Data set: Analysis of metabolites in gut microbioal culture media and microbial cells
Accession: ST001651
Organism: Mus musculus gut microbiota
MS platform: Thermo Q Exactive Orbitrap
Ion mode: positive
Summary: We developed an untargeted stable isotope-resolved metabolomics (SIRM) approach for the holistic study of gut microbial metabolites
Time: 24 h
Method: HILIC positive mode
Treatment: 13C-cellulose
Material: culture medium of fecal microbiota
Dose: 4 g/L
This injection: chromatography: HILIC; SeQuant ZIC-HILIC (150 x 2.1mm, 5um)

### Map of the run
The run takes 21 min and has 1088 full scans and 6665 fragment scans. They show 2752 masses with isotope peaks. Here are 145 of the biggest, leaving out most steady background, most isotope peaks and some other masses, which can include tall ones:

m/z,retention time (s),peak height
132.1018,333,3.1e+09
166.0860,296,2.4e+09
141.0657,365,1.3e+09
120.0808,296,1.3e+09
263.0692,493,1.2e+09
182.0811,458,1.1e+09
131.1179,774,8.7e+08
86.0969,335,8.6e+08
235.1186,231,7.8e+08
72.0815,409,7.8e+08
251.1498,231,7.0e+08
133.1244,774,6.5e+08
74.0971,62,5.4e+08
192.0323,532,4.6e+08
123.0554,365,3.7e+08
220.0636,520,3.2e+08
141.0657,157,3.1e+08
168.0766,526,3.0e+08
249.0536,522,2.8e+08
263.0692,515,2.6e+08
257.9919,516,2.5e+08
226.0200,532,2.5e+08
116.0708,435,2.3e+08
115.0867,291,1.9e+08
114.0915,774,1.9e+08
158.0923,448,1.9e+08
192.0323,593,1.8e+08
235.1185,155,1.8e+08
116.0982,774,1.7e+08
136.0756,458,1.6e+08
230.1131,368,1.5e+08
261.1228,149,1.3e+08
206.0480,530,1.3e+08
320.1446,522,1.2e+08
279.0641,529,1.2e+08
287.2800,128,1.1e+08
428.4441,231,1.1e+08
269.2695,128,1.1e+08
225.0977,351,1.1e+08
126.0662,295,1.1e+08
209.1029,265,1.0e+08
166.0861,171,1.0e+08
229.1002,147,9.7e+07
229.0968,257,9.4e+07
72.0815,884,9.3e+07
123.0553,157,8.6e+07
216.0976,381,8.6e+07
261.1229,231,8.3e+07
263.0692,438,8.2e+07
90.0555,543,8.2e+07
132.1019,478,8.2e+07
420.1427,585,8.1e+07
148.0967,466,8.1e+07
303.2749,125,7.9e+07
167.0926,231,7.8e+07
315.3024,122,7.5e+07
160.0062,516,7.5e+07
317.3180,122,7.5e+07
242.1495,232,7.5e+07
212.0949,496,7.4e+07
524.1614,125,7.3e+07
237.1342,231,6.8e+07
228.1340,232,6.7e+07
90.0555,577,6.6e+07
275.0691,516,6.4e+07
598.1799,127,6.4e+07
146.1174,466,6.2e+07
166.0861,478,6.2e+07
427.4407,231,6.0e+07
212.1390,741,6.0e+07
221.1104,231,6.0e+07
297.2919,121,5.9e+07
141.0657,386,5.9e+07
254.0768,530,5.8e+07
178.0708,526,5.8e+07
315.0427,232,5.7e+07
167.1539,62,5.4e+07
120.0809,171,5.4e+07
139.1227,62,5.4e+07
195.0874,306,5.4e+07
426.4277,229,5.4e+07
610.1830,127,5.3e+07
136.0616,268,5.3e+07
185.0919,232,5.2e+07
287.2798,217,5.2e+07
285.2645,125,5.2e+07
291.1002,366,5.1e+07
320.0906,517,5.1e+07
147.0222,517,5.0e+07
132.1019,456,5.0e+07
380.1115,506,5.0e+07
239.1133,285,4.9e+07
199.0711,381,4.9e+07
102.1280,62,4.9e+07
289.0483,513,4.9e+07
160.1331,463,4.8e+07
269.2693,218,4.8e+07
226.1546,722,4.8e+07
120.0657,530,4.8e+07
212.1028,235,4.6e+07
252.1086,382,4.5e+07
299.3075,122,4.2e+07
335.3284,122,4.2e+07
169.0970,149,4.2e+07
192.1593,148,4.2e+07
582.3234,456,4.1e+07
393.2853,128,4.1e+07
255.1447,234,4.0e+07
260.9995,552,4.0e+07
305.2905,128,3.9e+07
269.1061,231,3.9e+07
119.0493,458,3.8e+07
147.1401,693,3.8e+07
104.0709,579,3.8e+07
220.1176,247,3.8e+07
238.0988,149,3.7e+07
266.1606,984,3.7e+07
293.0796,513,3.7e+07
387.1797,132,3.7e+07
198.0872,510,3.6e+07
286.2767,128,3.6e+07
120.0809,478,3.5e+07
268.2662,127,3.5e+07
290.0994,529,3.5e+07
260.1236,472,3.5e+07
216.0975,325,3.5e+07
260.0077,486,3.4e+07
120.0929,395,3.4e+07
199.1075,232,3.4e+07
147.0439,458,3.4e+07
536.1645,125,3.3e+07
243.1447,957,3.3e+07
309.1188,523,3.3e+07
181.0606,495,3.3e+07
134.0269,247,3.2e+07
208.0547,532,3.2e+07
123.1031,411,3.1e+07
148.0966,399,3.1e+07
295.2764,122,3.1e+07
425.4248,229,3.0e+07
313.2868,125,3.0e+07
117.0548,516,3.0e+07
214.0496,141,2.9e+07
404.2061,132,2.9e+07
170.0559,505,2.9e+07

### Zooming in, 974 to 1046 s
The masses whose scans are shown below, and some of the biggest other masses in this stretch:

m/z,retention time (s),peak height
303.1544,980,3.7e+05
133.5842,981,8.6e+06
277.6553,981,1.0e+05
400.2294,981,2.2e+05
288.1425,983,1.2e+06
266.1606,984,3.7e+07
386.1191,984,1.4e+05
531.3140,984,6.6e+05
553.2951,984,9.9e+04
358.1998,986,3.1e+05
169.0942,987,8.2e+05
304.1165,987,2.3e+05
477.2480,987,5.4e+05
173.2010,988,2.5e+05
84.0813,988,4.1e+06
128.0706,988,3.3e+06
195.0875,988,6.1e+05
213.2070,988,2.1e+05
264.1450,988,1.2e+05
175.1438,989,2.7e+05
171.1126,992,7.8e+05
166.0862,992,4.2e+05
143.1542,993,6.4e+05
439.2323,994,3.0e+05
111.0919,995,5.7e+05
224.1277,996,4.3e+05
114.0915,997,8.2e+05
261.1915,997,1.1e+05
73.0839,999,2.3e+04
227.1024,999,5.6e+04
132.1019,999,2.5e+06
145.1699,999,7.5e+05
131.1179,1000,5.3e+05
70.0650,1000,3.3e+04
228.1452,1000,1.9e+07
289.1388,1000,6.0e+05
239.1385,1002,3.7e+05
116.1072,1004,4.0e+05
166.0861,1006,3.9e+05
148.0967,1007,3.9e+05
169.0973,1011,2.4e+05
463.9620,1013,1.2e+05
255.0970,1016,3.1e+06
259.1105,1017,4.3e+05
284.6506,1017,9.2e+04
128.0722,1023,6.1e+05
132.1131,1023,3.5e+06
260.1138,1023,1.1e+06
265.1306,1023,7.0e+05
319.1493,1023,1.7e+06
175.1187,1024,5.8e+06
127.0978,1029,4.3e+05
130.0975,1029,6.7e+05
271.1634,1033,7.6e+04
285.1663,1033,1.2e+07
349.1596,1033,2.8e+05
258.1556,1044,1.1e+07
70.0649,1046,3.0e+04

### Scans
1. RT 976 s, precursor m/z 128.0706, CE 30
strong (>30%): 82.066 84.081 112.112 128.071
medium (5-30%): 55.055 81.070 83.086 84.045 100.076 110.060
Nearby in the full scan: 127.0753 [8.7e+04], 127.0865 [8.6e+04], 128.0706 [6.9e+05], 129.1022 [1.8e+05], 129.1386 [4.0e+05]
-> Composition C6H10NO2+; not identified further.
Fragment ions:
55.055 C4H7+ (C2H3NO2 lost)
82.066 C5H8N+ (CH2O2 lost)
84.045 C4H6NO+ (C2H4O lost)
84.081 C5H10N+ (CO2 lost)
100.076 C5H10NO+ (CO lost)
110.060 C6H8NO+ (H2O lost)
128.071 C6H10NO2+ (precursor)

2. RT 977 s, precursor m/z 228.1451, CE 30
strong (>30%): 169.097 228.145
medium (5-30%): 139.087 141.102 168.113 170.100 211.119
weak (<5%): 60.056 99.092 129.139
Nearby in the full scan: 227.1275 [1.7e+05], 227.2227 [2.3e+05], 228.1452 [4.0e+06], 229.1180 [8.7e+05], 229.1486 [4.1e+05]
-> C9H18N5O2+; most likely C9H17N5O2 as [M+H]+. No structure assigned. Class: Carboxylic acids and derivatives.
Fragment ions:
99.092 C5H11N2+
129.139 C7H17N2+ (C2HN3O2 lost)
139.087 C7H11N2O+ (C2H7N3O lost)
141.102 C7H13N2O+ (C2H5N3O lost)
168.113 C8H14N3O+ (CH4N2O lost)
169.097 C8H13N2O2+ (CH5N3 lost)
211.119 C9H15N4O2+ (NH3 lost)
228.145 C9H18N5O2+ (precursor)

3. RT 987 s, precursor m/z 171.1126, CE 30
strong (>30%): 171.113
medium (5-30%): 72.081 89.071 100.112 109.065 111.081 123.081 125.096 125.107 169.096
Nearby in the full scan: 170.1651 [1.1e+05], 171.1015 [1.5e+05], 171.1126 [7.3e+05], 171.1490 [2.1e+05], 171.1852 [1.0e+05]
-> Composition C8H15N2O2+; not identified further.
Fragment ions:
72.081 C4H10N+ (C4H5NO2 lost)
89.071 C3H9N2O+ (C5H6O lost)
100.112 C6H14N+ (C2HNO2 lost)
109.065 C7H9O+ (CH6N2O lost)
111.081 C7H11O+ (CH4N2O lost)
125.107 C7H13N2+ (CH2O2 lost)
171.113 C8H15N2O2+ (precursor)

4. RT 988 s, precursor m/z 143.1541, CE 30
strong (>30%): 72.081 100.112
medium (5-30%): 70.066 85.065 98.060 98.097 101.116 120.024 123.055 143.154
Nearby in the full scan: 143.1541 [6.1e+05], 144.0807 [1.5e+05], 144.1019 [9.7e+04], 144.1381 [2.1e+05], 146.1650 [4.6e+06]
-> Composition C8H19N2+; not identified further.
Fragment ions:
70.066 C4H8N+ (C4H11N lost)
72.081 C4H10N+ (C4H9N lost)
98.097 C6H12N+ (C2H7N lost)
100.112 C6H14N+ (C2H5N lost)
143.154 C8H19N2+ (precursor)

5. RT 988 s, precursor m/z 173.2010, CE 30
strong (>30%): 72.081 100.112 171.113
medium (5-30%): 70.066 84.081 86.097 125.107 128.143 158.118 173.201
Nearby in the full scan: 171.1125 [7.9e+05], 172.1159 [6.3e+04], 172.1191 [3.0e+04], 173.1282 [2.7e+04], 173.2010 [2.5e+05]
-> C10H25N2+; most likely C10H24N2 as [M+H]+. No structure assigned. Class: Organonitrogen compounds.
Fragment ions:
70.066 C4H8N+
72.081 C4H10N+
84.081 C5H10N+
86.097 C5H12N+ (C5H13N lost)
100.112 C6H14N+ (C4H11N lost)
128.143 C8H18N+ (C2H7N lost)
173.201 C10H25N2+ (precursor)

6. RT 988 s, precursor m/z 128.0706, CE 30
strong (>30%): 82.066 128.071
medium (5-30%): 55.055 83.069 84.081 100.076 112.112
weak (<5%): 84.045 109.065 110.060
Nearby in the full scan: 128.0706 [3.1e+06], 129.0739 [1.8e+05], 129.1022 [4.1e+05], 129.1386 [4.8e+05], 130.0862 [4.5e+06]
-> Composition C6H10NO2+; not identified further.
Chance of each structure:
O=C(O)C1=NCCCC1 as [M+H]+ (0.15)
Isoguvacine, O=C(O)C1=CCNCC1 as [M+H]+ (0.07)
O=C(O)C1CCC(O)CN1 as [M+H-H2O]+ (0.04)
4-Methylene-proline, C=C1CNC(C(=O)O)C1 as [M+H]+ (0.04)
other (0.70)
Fragment ions:
55.055 C4H7+ (C2H3NO2 lost)
82.066 C5H8N+ (CH2O2 lost)
84.045 C4H6NO+ (C2H4O lost)
84.081 C5H10N+ (CO2 lost)
100.076 C5H10NO+ (CO lost)
128.071 C6H10NO2+ (precursor)

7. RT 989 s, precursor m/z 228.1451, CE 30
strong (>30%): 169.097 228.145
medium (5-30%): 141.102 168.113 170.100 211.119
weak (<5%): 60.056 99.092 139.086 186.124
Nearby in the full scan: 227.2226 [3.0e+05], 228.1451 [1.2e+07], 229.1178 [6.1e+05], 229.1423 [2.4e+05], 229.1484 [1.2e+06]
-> C9H18N5O2+; most likely C9H17N5O2 as [M+H]+. No structure assigned. Class: Carboxylic acids and derivatives.
Fragment ions:
141.102 C7H13N2O+ (C2H5N3O lost)
168.113 C8H14N3O+ (CH4N2O lost)
169.097 C8H13N2O2+ (CH5N3 lost)
211.119 C9H15N4O2+ (NH3 lost)
228.145 C9H18N5O2+ (precursor)

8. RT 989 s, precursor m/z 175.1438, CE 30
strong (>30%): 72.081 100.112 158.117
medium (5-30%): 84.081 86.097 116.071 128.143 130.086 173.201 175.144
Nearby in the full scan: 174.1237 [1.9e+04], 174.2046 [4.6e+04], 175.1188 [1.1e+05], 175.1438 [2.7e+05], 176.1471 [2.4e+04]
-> C8H19N2O2+; most likely C8H18N2O2 as [M+H]+. No structure assigned.
Chance of each structure for C8H18N2O2 [M+H]+:
4-(4-aminobutylamino)butanoic acid, NCCCCNCCCC(=O)O (in silico) (0.10)
CC(O)CC(=O)NCCCCN (in silico) (0.03)
other (0.87)
Fragment ions:
72.081 C4H10N+
84.081 C5H10N+ (C3H9NO2 lost)
86.097 C5H12N+ (C3H7NO2 lost)
100.112 C6H14N+ (C2H5NO2 lost)
116.071 C5H10NO2+ (C3H9N lost)
130.086 C6H12NO2+ (C2H7N lost)
158.117 C8H16NO2+ (NH3 lost)
175.144 C8H19N2O2+ (precursor)

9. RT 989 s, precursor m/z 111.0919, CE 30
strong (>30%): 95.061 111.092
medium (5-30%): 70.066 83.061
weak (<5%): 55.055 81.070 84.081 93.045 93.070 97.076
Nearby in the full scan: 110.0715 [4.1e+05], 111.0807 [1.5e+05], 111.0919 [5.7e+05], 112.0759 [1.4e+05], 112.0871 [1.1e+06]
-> Composition C6H11N2+; not identified further.
Fragment ions:
70.066 C4H8N+ (C2H3N lost)
83.061 C4H7N2+ (C2H4 lost)
95.061 C5H7N2+ (CH4 lost)
97.076 C5H9N2+ (CH2 lost)
111.092 C6H11N2+ (precursor)

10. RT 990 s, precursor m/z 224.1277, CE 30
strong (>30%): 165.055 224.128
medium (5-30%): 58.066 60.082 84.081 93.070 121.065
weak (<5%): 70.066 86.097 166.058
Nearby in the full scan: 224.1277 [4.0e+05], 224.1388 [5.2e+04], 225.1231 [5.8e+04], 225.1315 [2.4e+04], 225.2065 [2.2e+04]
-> Composition C12H18NO3+; not identified further.
Fragment ions:
58.066 C3H8N+
60.082 C3H10N+
70.066 C4H8N+
84.081 C5H10N+
86.097 C5H12N+
93.070 C7H9+
121.065 C8H9O+
165.055 C9H9O3+ (C3H9N lost)
224.128 C12H18NO3+ (precursor)

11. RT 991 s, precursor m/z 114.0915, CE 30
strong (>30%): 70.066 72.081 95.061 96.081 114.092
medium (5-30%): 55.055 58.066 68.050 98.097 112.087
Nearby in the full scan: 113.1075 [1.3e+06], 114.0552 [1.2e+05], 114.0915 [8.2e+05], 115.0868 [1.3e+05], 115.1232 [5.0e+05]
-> Composition C6H12NO+; not identified further.
Fragment ions:
55.055 C4H7+ (C2H5NO lost)
58.066 C3H8N+ (C3H4O lost)
68.050 C4H6N+ (C2H6O lost)
70.066 C4H8N+ (C2H4O lost)
72.081 C4H10N+ (C2H2O lost)
96.081 C6H10N+ (H2O lost)
114.092 C6H12NO+ (precursor)

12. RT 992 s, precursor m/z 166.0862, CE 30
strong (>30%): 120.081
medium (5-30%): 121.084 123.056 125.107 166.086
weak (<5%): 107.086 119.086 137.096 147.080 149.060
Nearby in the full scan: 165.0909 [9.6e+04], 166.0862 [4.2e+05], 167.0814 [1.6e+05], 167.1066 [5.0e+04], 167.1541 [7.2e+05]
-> [M+H]+ of C9H11NO2: Phenylalanine, NC(Cc1ccccc1)C(=O)O. Class: Carboxylic acids and derivatives.
Chance of each structure for C9H11NO2 [M+H]+:
Phenylalanine, NC(Cc1ccccc1)C(=O)O (0.90)
other (0.10)
Fragment ions:
120.081 C8H10N+ phenylalanine immonium
149.060 C9H9O2+ (NH3 lost)
166.086 C9H12NO2+ (precursor)

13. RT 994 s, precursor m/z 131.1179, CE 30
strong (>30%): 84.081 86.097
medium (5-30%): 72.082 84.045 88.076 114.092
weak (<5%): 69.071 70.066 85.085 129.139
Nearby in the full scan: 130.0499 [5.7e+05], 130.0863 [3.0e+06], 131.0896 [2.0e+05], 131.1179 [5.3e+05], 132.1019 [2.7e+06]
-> Composition C6H15N2O+; not identified further. Class: Carboxylic acids and derivatives.
Fragment ions:
72.082 C4H10N+ (C2H5NO lost)
84.081 C5H10N+ (CH5NO lost)
86.097 C5H12N+ (CH3NO lost)
88.076 C4H10NO+ (C2H5N lost)
114.092 C6H12NO+ (NH3 lost)

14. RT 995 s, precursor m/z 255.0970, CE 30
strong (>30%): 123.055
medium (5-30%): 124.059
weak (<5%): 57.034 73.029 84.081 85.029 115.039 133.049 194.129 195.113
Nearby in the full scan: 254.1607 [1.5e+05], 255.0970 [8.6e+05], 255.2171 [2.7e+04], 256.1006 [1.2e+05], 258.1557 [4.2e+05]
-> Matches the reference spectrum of Nicotinamide riboside. Formula C11H15N2O5, ion [M]+, structure NC(=O)c1ccc[n+](C2OC(CO)C(O)C2O)c1. Class: Organic oxygen compounds / Organooxygen compounds.
Fragment ions:
57.034 C3H5O+
73.029 C3H5O2+
85.029 C4H5O2+
115.039 C5H7O3+
123.055 C6H7N2O+
133.049 C5H9O4+ (*C1OC(CO)C(O)C1O)

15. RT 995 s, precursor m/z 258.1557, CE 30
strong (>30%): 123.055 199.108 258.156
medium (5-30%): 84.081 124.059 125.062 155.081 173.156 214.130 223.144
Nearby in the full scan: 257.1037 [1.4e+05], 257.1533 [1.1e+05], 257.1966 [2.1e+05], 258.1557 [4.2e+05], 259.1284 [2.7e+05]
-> Best ion formula, uncertain: C10H20N5O3+.
Fragment ions:
84.081 C5H10N+
123.055 C6H7N2O+
155.081 C7H11N2O2+
199.108 C9H15N2O3+ (CH5N3 lost)
214.130 C8H16N5O2+ (C2H4O lost)
223.144 C10H17N5O+•
258.156 C10H20N5O3+ (precursor)

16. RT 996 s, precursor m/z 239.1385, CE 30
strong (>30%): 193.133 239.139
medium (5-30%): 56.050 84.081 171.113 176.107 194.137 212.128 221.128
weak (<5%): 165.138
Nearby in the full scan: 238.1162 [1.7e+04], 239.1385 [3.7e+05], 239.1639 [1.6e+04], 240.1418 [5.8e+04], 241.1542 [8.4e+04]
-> Composition C12H19N2O3+; not identified further.
Fragment ions:
56.050 C3H6N+
84.081 C5H10N+
165.138 C10H17N2+ (C2H2O3 lost)
171.113 C8H15N2O2+ (C4H4O lost)
176.107 C11H14NO+ (CH5NO2 lost)
193.133 C11H17N2O+ (CH2O2 lost)
212.128 C11H18NO3+ (HCN lost)
221.128 C12H17N2O2+ (H2O lost)
239.139 C12H19N2O3+ (precursor)

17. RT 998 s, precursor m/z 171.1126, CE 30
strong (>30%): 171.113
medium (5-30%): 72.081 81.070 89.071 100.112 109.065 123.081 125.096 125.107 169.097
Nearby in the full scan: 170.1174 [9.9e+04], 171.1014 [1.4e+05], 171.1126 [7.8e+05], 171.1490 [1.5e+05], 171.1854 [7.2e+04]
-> Composition C8H15N2O2+; not identified further.
Fragment ions:
72.081 C4H10N+ (C4H5NO2 lost)
81.070 C6H9+ (C2H6N2O2 lost)
89.071 C3H9N2O+ (C5H6O lost)
100.112 C6H14N+ (C2HNO2 lost)
109.065 C7H9O+ (CH6N2O lost)
125.107 C7H13N2+ (CH2O2 lost)
171.113 C8H15N2O2+ (precursor)

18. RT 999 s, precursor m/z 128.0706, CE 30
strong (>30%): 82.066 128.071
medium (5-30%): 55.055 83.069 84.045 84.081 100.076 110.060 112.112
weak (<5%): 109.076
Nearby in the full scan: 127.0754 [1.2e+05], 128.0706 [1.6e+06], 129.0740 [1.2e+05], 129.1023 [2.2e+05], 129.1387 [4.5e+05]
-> Composition C6H10NO2+; not identified further.
Fragment ions:
55.055 C4H7+ (C2H3NO2 lost)
82.066 C5H8N+ (CH2O2 lost)
84.045 C4H6NO+ (C2H4O lost)
84.081 C5H10N+ (CO2 lost)
100.076 C5H10NO+ (CO lost)
110.060 C6H8NO+ (H2O lost)
128.071 C6H10NO2+ (precursor)

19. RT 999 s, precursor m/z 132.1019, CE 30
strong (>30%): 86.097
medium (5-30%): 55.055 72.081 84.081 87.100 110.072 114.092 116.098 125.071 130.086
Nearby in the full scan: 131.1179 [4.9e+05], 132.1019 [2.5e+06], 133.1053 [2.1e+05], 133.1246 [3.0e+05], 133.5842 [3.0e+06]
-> C6H14NO2+; most likely C6H13NO2 as [M+H]+. No structure assigned. Class: Carboxylic acids and derivatives.
Chance of each structure for C6H13NO2 [M+H]+:
Leucine, CC(C)CC(N)C(=O)O (0.29)
Isoleucine, CCC(C)C(N)C(=O)O (0.10)
other (0.61)
Fragment ions:
55.055 C4H7+ (C2H7NO2 lost)
72.081 C4H10N+ (C2H4O2 lost)
84.081 C5H10N+ (CH4O2 lost)
86.097 C5H12N+ (CH2O2 lost)
114.092 C6H12NO+ (H2O lost)

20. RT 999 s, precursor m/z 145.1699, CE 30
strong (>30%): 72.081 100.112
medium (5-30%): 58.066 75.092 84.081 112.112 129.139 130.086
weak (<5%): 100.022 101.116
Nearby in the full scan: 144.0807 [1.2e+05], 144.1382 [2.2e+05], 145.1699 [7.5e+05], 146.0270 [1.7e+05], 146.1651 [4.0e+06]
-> Composition C8H21N2+; not identified further. Class: Organonitrogen compounds.
Fragment ions:
58.066 C3H8N+ (C5H13N lost)
72.081 C4H10N+ (C4H11N lost)
75.092 C3H11N2+ (C5H10 lost)
100.112 C6H14N+ (C2H7N lost)
129.139 C7H17N2+ (CH4 lost)

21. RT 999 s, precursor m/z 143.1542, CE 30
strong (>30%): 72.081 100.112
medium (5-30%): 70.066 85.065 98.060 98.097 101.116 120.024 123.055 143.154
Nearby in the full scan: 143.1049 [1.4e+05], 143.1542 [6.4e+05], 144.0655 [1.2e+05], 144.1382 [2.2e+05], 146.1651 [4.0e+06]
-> Composition C8H19N2+; not identified further.
Fragment ions:
70.066 C4H8N+ (C4H11N lost)
72.081 C4H10N+ (C4H9N lost)
98.097 C6H12N+ (C2H7N lost)
100.112 C6H14N+ (C2H5N lost)
143.154 C8H19N2+ (precursor)

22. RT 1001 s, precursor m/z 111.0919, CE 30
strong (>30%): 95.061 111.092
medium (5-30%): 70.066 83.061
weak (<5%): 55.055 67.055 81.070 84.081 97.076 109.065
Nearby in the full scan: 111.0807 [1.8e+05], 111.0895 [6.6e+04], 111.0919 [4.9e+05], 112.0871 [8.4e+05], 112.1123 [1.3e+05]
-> Composition C6H11N2+; not identified further.
Fragment ions:
70.066 C4H8N+ (C2H3N lost)
83.061 C4H7N2+ (C2H4 lost)
95.061 C5H7N2+ (CH4 lost)
97.076 C5H9N2+ (CH2 lost)
111.092 C6H11N2+ (precursor)

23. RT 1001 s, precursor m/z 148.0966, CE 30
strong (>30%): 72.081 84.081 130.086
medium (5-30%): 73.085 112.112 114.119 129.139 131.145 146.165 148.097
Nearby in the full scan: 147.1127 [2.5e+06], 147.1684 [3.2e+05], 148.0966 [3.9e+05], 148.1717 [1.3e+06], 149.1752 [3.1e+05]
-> Composition C6H14NO3+; not identified further. Class: Carboxylic acids and derivatives.
Fragment ions:
72.081 C4H10N+ (C2H4O3 lost)
84.081 C5H10N+ (CH2O2 + H2O lost)
130.086 C6H12NO2+ (H2O lost)
148.097 C6H14NO3+ (precursor)

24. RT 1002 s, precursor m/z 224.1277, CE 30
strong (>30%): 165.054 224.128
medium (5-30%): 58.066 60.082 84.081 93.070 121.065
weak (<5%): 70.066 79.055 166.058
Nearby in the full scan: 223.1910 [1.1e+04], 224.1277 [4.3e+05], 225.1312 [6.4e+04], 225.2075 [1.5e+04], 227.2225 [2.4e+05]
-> Composition C12H18NO3+; not identified further.
Fragment ions:
58.066 C3H8N+
60.082 C3H10N+
70.066 C4H8N+
79.055 C6H7+
84.081 C5H10N+
93.070 C7H9+
121.065 C8H9O+
165.054 C9H9O3+ (C3H9N lost)
224.128 C12H18NO3+ (precursor)

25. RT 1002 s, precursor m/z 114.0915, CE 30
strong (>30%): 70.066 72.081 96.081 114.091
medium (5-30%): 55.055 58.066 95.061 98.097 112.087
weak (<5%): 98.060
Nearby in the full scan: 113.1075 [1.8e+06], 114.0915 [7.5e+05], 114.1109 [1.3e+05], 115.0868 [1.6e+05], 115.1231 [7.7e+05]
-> Composition C6H12NO+; not identified further.
Fragment ions:
55.055 C4H7+ (C2H5NO lost)
58.066 C3H8N+ (C3H4O lost)
70.066 C4H8N+ (C2H4O lost)
72.081 C4H10N+ (C2H2O lost)
96.081 C6H10N+ (H2O lost)
98.060 C5H8NO+ (CH4 lost)
114.091 C6H12NO+ (precursor)

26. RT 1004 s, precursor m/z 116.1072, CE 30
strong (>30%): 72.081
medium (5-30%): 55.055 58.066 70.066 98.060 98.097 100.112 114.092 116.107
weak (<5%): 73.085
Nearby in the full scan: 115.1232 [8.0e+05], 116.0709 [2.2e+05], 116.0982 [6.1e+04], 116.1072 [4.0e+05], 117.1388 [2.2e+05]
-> Composition C6H14NO+; not identified further.
Fragment ions:
55.055 C4H7+ (C2H7NO lost)
58.066 C3H8N+ (C3H6O lost)
70.066 C4H8N+ (C2H6O lost)
72.081 C4H10N+ (C2H4O lost)
98.097 C6H12N+ (H2O lost)
116.107 C6H14NO+ (precursor)

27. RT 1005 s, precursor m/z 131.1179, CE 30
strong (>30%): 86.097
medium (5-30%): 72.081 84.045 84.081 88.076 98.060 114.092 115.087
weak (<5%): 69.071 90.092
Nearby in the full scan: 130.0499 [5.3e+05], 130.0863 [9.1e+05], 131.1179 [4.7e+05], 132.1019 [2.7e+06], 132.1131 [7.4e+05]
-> C6H15N2O+; most likely C6H14N2O as [M+H]+. No structure assigned.
Chance of each structure for C6H14N2O [M+H]+:
N-acetylputrescine, CC(=O)NCCCCN (0.12)
other (0.88)
Fragment ions:
72.081 C4H10N+ (C2H5NO lost)
84.081 C5H10N+ (CH5NO lost)
86.097 C5H12N+ (CH3NO lost)
88.076 C4H10NO+ (C2H5N lost)
114.092 C6H12NO+ (NH3 lost)
115.087 C5H11N2O+ (CH4 lost)

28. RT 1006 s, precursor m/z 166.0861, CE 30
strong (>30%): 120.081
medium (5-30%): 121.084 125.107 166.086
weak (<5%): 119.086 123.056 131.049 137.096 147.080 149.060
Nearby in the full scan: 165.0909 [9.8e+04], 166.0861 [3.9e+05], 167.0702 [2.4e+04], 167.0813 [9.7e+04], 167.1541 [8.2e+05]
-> [M+H]+ of C9H11NO2: Phenylalanine, NC(Cc1ccccc1)C(=O)O. Class: Carboxylic acids and derivatives.
Chance of each structure for C9H11NO2 [M+H]+:
Phenylalanine, NC(Cc1ccccc1)C(=O)O (0.90)
other (0.10)
Fragment ions:
120.081 C8H10N+ phenylalanine immonium
166.086 C9H12NO2+ (precursor)

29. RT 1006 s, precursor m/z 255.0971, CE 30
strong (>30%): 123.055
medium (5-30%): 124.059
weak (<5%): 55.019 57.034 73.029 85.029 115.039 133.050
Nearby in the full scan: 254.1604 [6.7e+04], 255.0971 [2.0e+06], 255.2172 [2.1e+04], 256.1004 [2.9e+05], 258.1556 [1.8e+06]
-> [M]+ of Nicotinamide riboside (C11H15N2O5); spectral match. C1(O)C(CO)OC([n+]2cccc(C(N)=O)c2)C1O. (Organic oxygen compounds / Organooxygen compounds).
Fragment ions:
57.034 C3H5O+
73.029 C3H5O2+
85.029 C4H5O2+
115.039 C5H7O3+
123.055 C6H7N2O+
133.050 C5H9O4+ (*C1OC(CO)C(O)C1O)

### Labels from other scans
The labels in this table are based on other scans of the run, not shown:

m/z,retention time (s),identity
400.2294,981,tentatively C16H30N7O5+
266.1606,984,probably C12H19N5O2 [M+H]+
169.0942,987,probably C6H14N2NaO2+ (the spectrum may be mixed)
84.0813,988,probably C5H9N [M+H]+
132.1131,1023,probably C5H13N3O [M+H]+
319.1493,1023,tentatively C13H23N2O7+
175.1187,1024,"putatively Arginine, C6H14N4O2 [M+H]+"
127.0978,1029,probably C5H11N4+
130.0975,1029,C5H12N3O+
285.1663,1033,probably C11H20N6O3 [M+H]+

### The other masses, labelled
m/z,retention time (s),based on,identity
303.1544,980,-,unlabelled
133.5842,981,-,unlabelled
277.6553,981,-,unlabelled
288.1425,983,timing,probably [M+Na]+ of the molecule that gives 266.1606 (C12H19N5O2)
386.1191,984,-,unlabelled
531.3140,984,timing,probably [2M+H]+ of the molecule that gives 266.1606 (C12H19N5O2)
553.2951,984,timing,probably [2M+Na]+ of the molecule that gives 266.1606 (C12H19N5O2)
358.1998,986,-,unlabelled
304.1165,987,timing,probably [M+K]+ of the molecule that gives 266.1606 (C12H19N5O2)
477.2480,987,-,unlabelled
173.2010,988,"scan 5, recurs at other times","probably C10H24N2 [M+H]+ (perhaps background, or a peak's tail)"
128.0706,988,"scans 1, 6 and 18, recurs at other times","C6H10NO2+ (perhaps background, or a peak's tail)"
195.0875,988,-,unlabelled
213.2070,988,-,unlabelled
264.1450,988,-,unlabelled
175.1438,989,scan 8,probably C8H18N2O2 [M+H]+
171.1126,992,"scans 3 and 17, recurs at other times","C8H15N2O2+ (perhaps background, or a peak's tail)"
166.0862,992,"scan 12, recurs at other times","Phenylalanine, C9H11NO2 [M+H]+ (perhaps background, or a peak's tail)"
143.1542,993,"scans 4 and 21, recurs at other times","C8H19N2+ (perhaps background, or a peak's tail)"
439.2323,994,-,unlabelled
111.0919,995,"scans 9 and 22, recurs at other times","C6H11N2+ (perhaps background, or a peak's tail)"
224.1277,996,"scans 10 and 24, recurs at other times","C12H18NO3+ (perhaps background, or a peak's tail)"
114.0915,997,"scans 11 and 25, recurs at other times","C6H12NO+ (perhaps background, or a peak's tail)"
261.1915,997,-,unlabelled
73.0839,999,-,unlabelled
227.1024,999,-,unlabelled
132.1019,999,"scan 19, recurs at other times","probably C6H13NO2 [M+H]+ (perhaps background, or a peak's tail)"
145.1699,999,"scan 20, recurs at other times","C8H21N2+ (perhaps background, or a peak's tail)"
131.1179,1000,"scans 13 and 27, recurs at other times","probably C6H14N2O [M+H]+ (perhaps background, or a peak's tail)"
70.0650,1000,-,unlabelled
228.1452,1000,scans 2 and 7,probably C9H17N5O2 [M+H]+
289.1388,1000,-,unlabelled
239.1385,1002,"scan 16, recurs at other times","C12H19N2O3+ (perhaps background, or a peak's tail)"
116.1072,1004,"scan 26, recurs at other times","C6H14NO+ (perhaps background, or a peak's tail)"
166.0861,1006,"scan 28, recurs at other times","Phenylalanine, C9H11NO2 [M+H]+ (perhaps background, or a peak's tail)"
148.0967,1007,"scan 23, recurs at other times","C6H14NO3+ (perhaps background, or a peak's tail)"
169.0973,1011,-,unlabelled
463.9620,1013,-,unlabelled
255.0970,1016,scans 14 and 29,"putatively Nicotinamide riboside, C11H15N2O5 [M]+"
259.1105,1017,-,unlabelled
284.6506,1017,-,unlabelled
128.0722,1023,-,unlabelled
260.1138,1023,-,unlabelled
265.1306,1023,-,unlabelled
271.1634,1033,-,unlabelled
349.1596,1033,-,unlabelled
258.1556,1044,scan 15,tentatively C10H20N5O3+
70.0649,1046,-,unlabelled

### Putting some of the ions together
- At 984 s, 5 masses probably come from one molecule, C12H19N5O2: 266.1606 [M+H]+, 288.1425 [M+Na]+, 304.1165 [M+K]+, 531.3140 [2M+H]+ and 553.2951 [2M+Na]+.